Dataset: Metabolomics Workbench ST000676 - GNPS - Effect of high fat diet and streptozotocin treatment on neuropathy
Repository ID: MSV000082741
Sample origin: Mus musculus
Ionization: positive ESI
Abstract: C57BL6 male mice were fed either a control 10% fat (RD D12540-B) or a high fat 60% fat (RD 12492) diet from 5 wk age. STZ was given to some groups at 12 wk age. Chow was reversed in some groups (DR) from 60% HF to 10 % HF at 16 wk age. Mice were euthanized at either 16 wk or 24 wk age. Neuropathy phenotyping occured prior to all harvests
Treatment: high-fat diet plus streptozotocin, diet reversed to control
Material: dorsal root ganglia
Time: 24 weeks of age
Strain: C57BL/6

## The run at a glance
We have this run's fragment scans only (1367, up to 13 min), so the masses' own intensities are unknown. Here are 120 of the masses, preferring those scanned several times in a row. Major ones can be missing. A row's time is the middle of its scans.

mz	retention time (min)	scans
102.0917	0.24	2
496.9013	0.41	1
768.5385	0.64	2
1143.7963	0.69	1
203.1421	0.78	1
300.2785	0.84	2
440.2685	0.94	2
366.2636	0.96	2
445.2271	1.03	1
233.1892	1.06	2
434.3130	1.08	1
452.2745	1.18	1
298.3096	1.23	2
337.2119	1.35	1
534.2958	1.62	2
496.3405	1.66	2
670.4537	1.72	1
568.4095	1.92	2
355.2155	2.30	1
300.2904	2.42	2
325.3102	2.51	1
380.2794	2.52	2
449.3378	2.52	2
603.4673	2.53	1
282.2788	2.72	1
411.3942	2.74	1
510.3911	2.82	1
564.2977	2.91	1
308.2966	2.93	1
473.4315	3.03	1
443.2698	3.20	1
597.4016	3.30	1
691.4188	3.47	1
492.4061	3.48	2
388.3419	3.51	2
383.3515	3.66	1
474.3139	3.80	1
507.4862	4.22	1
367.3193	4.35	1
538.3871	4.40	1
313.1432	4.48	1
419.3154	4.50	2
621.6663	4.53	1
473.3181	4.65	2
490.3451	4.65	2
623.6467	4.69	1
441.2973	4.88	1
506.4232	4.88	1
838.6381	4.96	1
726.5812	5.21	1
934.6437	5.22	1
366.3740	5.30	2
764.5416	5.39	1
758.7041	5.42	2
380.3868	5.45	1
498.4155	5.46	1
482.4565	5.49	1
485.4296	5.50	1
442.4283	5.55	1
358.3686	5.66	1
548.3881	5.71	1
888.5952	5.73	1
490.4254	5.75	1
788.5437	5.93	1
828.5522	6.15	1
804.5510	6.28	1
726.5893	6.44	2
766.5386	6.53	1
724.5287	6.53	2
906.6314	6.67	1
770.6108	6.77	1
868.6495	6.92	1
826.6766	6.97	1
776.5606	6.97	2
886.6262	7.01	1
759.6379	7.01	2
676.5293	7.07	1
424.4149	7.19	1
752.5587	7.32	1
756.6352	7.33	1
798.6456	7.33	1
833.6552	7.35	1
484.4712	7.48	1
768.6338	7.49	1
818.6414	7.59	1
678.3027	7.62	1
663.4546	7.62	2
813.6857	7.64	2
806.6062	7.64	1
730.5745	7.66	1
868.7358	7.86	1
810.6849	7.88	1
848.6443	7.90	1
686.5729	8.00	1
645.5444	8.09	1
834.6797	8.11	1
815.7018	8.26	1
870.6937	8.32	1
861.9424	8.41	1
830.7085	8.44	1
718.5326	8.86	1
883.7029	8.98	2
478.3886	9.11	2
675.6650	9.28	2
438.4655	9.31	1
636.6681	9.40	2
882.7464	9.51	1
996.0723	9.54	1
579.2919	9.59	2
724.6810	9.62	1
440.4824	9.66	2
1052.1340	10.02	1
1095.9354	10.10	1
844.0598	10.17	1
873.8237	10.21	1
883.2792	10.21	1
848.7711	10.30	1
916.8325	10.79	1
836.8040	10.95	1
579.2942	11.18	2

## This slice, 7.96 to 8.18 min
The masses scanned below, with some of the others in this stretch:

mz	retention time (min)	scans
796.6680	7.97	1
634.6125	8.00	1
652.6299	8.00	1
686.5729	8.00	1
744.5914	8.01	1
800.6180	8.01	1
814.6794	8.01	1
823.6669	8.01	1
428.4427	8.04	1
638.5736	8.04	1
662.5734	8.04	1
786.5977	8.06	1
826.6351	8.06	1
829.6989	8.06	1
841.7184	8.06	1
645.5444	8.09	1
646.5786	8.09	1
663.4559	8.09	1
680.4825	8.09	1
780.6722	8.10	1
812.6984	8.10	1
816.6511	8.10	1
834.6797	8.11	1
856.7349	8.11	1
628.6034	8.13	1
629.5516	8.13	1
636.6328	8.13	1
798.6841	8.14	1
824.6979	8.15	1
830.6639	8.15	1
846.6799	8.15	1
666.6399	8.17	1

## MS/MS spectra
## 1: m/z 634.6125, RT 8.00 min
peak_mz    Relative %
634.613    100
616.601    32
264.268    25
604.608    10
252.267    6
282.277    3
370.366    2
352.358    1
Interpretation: Level 3: Cer 18:1;O2/23:1 | C41H79NO3 | [M+H]+.
Peak assignments: 252.267 = C17H34N+; 264.268 = C18H34N+; 282.277 = C18H36NO+; 370.366 = C23H48NO2+; 616.601 = C41H78NO2+ (loss of H2O); 634.613 = C41H80NO3+ precursor

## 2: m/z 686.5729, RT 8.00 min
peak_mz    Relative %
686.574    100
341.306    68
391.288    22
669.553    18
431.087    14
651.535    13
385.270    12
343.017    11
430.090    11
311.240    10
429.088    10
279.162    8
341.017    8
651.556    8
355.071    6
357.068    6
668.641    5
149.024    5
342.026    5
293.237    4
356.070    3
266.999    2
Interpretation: Lipid: DG 18:0_22:6 (C43H72O5, [M+NH4]+). Double-bond positions are not determined.
Peak assignments: 149.024 = C8H5O3+; 279.162 = C19H21NO+•; 341.306 = C21H41O3+; 651.535 = C43H71O4+ (loss of H2O + NH3); 651.556 = C43H73NO3+•; 686.574 = C43H76NO5+ precursor

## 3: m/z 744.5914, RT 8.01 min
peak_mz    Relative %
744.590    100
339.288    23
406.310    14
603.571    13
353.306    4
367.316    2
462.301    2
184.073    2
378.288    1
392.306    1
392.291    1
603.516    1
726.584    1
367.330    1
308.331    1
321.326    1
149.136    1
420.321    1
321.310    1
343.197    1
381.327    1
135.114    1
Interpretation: Ion formula C42H83NO7P+; adduct and structure open. Likely class: Glycerophospholipids.
Peak assignments: 184.073 = C5H15NO4P+; 339.288 = C21H39O3+; 353.306 = C22H41O3+; 392.291 = C20H43NO4P+; 603.571 = C40H75O3+; 744.590 = C42H83NO7P+ precursor

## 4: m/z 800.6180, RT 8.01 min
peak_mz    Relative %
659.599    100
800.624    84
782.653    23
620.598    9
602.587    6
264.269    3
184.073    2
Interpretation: phosphatidylethanolamine; PE 40:2; C45H86NO8P; [M+H]+. Only the total of carbons and double bonds is known.
Peak assignments: 602.587 = C40H76NO2+; 620.598 = C40H78NO3+; 659.599 = C43H79O4+; 800.624 = C45H87NO8P+ precursor

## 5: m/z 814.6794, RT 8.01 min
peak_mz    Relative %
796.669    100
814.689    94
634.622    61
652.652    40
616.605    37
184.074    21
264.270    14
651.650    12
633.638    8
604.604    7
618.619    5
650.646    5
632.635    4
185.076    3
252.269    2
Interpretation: C47H92NO9+ fits the precursor's mass; [M+H]+ of C47H91NO9. Structure not assigned.
Peak assignments: 264.270 = C18H34N+; 604.604 = C40H78NO2+; 616.605 = C41H78NO2+; 618.619 = C41H80NO2+; 632.635 = C42H82NO2+; 650.646 = C42H84NO3+; 652.652 = C46H84O+•; 796.669 = C47H90NO8+ (loss of H2O)

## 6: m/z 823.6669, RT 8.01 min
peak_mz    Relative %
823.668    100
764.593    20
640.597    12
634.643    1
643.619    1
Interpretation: Probably SM 41:1;O2, C46H93N2O6P, as [M+Na]+.
Peak assignments: 764.593 = C43H84NNaO6P+ (loss of C3H9N); 823.668 = C46H93N2NaO6P+ precursor

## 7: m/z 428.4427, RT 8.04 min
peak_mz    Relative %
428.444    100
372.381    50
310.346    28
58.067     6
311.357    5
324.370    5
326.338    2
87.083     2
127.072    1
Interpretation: Ion C27H58NO2+, likely [M]+ of C27H58NO2; structure open.
Peak assignments: 310.346 = C21H44N+; 372.381 = C23H50NO2+ (loss of C4H8); 428.444 = C27H58NO2+ precursor

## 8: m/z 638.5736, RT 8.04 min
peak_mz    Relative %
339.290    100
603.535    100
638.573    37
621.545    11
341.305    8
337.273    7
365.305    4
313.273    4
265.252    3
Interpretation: Lipid: DG 18:1_18:1 (C39H72O5, [M+NH4]+). Chain lengths come from the fragments; sn-positions and double-bond positions are open.
Peak assignments: 337.273 = C21H37O3+; 339.290 = C21H39O3+; 341.305 = C21H41O3+; 603.535 = C39H71O4+ (loss of H2O + NH3); 621.545 = C39H73O5+ (loss of NH3); 638.573 = C39H76NO5+ precursor

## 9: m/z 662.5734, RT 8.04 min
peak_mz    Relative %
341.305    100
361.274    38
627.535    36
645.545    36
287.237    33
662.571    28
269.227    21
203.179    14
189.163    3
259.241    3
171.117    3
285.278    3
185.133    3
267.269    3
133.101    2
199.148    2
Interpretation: Level 3: DG 18:0_20:4 | C41H72O5 | [M+NH4]+. Double-bond positions are not determined.
Peak assignments: 203.179 = C15H23+; 269.227 = C20H29+; 287.237 = C20H31O+; 341.305 = C21H41O3+; 361.274 = C23H37O3+; 627.535 = C41H71O4+ (loss of H2O + NH3); 645.545 = C41H73O5+ (loss of NH3); 662.571 = C41H76NO5+ precursor

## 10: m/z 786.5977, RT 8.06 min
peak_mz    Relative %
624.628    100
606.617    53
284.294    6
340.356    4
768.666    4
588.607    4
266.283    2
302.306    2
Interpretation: Ion formula probably C44H85NO8P+.
Peak assignments: 284.294 = C18H38NO+; 606.617 = C40H80NO2+; 624.628 = C40H82NO3+

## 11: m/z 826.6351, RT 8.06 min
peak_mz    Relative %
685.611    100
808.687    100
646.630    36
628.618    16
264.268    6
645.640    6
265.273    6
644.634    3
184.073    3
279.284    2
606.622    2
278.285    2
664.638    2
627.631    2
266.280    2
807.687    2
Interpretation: [M+H]+ of PE 42:3, C47H88NO8P (rule-based lipid annotation).
Peak assignments: 264.268 = C18H34N+; 646.630 = C46H80N+; 685.611 = C45H81O4+

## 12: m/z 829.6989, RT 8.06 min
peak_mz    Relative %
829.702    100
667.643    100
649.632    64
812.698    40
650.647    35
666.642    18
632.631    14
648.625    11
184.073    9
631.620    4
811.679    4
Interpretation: A weak lead: HexCer 42:1;O3, C48H93NO9, [M+H]+. What was isolated is the M+1 isotope of that ion.

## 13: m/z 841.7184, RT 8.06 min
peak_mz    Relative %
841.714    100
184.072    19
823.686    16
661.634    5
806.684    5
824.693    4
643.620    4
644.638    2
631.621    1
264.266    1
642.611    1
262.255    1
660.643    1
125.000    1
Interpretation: SM 44:2;O2, C49H97N2O6P, [M+H]+; sphingomyelin by its class-specific fragments.
Peak assignments: 184.072 = C5H15NO4P+; 264.266 = C18H34N+; 631.621 = C46H79+; 823.686 = C49H94NO6P+•; 824.693 = C49H95NO6P+ (loss of NH3); 841.714 = C49H98N2O6P+ precursor

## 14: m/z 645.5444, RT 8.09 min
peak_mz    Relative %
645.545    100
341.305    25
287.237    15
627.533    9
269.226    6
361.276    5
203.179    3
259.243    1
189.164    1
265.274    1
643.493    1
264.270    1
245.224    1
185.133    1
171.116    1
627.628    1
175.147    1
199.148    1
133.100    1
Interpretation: Comes out with scan 9, and the two masses fit one molecule, C41H72O5, as [M+NH4]+ there and [M+H]+ here. That would make the ion C41H73O5+.
Peak assignments: 189.164 = C14H21+; 203.179 = C15H23+; 259.243 = C19H31+; 269.226 = C20H29+; 287.237 = C20H31O+; 341.305 = C21H41O3+; 627.533 = C41H71O4+ (loss of H2O); 645.545 = C41H73O5+ precursor

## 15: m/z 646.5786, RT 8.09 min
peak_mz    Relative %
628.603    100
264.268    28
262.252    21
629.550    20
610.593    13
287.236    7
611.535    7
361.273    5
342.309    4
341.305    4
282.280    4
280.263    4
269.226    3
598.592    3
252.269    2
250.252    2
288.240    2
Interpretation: Ion formula C41H76NO4+; adduct and structure open.

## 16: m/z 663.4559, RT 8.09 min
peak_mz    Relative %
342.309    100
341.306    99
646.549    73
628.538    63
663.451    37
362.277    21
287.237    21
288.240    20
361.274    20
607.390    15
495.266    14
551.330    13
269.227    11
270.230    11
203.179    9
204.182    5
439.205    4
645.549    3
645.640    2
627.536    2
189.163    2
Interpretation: Ion formula probably C42H64O4P+.

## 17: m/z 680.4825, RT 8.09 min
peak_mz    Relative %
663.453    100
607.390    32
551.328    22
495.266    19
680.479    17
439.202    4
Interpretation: [M+NH4]+ of C42H63O4P; best candidate, uncertain: Tris(2,4-di-tert-butylphenyl)phosphate, CC(C)(C)c1ccc(OP(=O)(Oc2ccc(C(C)(C)C)cc2C(C)(C)C)Oc2ccc(C(C)(C)C)cc2C(C)(C)C)c(C(C)(C)C)c1. Likely class: Organic phosphoric acids and derivatives.
Chance of each structure for C42H63O4P [M+NH4]+: Tris(2,4-di-tert-butylphenyl)phosphate, CC(C)(C)c1ccc(OP(=O)(Oc2ccc(C(C)(C)C)cc2C(C)(C)C)Oc2ccc(C(C)(C)C)cc2C(C)(C)C)c(C(C)(C)C)c1: 0.61; tris(3,5-ditert-butylphenyl) phosphate, CC(C)(C)c1cc(OP(=O)(Oc2cc(C(C)(C)C)cc(C(C)(C)C)c2)Oc2cc(C(C)(C)C)cc(C(C)(C)C)c2)cc(C(C)(C)C)c1: 0.04; not listed: 0.35
Peak assignments: 439.202 = C26H32O4P+; 495.266 = C30H40O4P+; 551.328 = C34H48O4P+; 607.390 = C38H56O4P+ (loss of C4H11N); 663.453 = C42H64O4P+ (loss of NH3); 680.479 = C42H67NO4P+ precursor

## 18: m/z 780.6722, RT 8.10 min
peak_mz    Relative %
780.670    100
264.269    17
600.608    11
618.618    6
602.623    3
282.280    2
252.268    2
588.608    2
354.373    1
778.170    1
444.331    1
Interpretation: Ion formula C47H90NO7+; adduct and structure open.
Peak assignments: 252.268 = C17H34N+; 264.269 = C18H34N+; 282.280 = C18H36NO+; 354.373 = C23H48NO+; 588.608 = C40H78NO+; 600.608 = C41H78NO+; 602.623 = C41H80NO+; 618.618 = C41H80NO2+; 780.670 = C47H90NO7+ precursor

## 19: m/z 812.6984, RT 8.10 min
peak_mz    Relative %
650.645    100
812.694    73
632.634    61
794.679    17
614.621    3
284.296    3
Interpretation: Ion C48H94NO8+, likely [M+H]+ of C48H93NO8; structure open. Likely class: Sphingolipids.
Peak assignments: 632.634 = C42H82NO2+; 650.645 = C42H84NO3+; 812.694 = C48H94NO8+ precursor

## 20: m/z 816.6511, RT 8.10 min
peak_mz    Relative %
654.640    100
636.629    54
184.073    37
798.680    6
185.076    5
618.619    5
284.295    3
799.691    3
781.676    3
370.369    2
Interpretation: Ion C46H91NO8P+, likely [M+H]+ of C46H90NO8P; structure open. Likely class: Glycerophospholipids.
Peak assignments: 184.073 = C5H15NO4P+; 618.619 = C41H80NO2+; 636.629 = C41H82NO3+; 654.640 = C41H84NO4+

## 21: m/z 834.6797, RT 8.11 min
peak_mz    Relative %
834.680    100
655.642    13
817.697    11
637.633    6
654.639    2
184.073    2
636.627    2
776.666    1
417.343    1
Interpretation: Elutes with scan 19, and the two masses fit one molecule, C48H93NO8, as [M+H]+ there and [M+Na]+ here. Lipid HexCer 42:1;O2 (C48H93NO8, [M+Na]+); chains and positions are not fixed. This ion alone may not settle the call.
Peak assignments: 636.627 = C41H82NO3+; 654.639 = C41H84NO4+; 655.642 = C45H83O2+; 834.680 = C48H93NNaO8+ precursor

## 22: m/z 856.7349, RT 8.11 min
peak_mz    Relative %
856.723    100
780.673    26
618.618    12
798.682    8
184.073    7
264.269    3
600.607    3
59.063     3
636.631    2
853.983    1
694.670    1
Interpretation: Ion formula probably C54H98NO6+. A better scan would help confirm this.

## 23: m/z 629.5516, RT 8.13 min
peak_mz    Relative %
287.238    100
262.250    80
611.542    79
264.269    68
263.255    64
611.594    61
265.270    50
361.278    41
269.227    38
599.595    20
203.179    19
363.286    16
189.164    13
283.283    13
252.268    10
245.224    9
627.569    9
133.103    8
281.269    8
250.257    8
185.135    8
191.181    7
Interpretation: Ion formula C41H73O4+; adduct and structure open.

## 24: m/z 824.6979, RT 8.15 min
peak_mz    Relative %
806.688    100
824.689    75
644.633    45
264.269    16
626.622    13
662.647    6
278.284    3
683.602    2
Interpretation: Comes out with scan 13, and the two masses fit one molecule, C49H97N2O6P, as [M+H]+ there and [M+H-NH3]+ here. From this scan alone: Losses from the precursor: H2O to 806.688, C6H12O6 to 644.633.

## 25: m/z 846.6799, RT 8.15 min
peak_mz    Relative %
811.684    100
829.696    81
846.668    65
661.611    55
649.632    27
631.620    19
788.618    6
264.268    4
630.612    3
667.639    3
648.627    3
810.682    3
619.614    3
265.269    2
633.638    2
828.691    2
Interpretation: Lipid HexCer 43:2;O2 (C49H93NO8, [M+Na]+); chains and positions are not fixed. This ion alone may not settle the call.
Peak assignments: 264.268 = C18H34N+; 631.620 = C46H79+; 649.632 = C46H81O+

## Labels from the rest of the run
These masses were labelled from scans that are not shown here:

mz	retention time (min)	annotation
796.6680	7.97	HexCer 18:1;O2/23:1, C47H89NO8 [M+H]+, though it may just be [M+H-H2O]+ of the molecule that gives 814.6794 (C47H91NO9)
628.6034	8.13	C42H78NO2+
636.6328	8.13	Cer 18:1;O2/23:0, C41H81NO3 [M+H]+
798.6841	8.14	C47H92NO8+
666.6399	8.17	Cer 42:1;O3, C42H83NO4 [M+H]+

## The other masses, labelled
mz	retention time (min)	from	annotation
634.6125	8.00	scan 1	Cer 18:1;O2/23:1, C41H79NO3 [M+H]+
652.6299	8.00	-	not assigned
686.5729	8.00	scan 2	DG 18:0_22:6, C43H72O5 [M+NH4]+
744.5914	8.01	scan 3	C42H83NO7P+
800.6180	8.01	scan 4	PE 40:2, C45H86NO8P [M+H]+
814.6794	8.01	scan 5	probably C47H91NO9 [M+H]+
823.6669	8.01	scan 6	likely SM 41:1;O2, C46H93N2O6P [M+Na]+
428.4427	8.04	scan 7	probably C27H58NO2 [M]+
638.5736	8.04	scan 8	DG 18:1_18:1, C39H72O5 [M+NH4]+
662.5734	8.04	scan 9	DG 18:0_20:4, C41H72O5 [M+NH4]+
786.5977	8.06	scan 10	tentatively C44H85NO8P+
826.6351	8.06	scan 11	PE 42:3, C47H88NO8P [M+H]+
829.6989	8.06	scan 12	perhaps an isotope peak of C48H94NO9+
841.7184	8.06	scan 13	SM 44:2;O2, C49H97N2O6P [M+H]+
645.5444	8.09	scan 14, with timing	probably [M+H]+ of the molecule that gives 662.5734 (DG 18:0_20:4)
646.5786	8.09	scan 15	probably C41H76NO4+
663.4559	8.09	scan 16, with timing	probably [M+H]+ of the molecule that gives 680.4825 (tentatively Tris(2,4-di-tert-butylphenyl)phosphate), usually a lab contaminant
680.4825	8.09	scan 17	tentatively Tris(2,4-di-tert-butylphenyl)phosphate, C42H63O4P [M+NH4]+, usually a lab contaminant
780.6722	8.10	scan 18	C47H90NO7+
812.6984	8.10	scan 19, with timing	probably [M+H]+ of the molecule that gives 834.6797 (likely HexCer 42:1;O2)
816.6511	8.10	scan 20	probably C46H90NO8P [M+H]+
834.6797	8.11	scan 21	likely HexCer 42:1;O2, C48H93NO8 [M+Na]+
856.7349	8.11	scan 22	tentatively C54H98NO6+
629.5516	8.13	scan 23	probably C41H73O4+
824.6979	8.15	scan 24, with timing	probably [M+H-NH3]+ of the molecule that gives 841.7184 (SM 44:2;O2)
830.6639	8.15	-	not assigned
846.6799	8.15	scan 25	likely HexCer 43:2;O2, C49H93NO8 [M+Na]+

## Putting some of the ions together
- At 8.04 min, 2 masses probably come from one molecule, DG 18:0_20:4 (C41H72O5): 662.5734 [M+NH4]+ and 645.5444 [M+H]+.
- At 8.06 min, 2 masses probably come from one molecule, SM 44:2;O2 (C49H97N2O6P): 841.7184 [M+H]+ and 824.6979 [M+H-NH3]+.
- At 8.09 min, 2 masses probably come from one molecule, tentatively Tris(2,4-di-tert-butylphenyl)phosphate (C42H63O4P), usually a lab contaminant: 680.4825 [M+NH4]+ and 663.4559 [M+H]+.
- At 8.11 min, 2 masses probably come from one molecule, likely HexCer 42:1;O2 (C48H93NO8): 834.6797 [M+Na]+ and 812.6984 [M+H]+.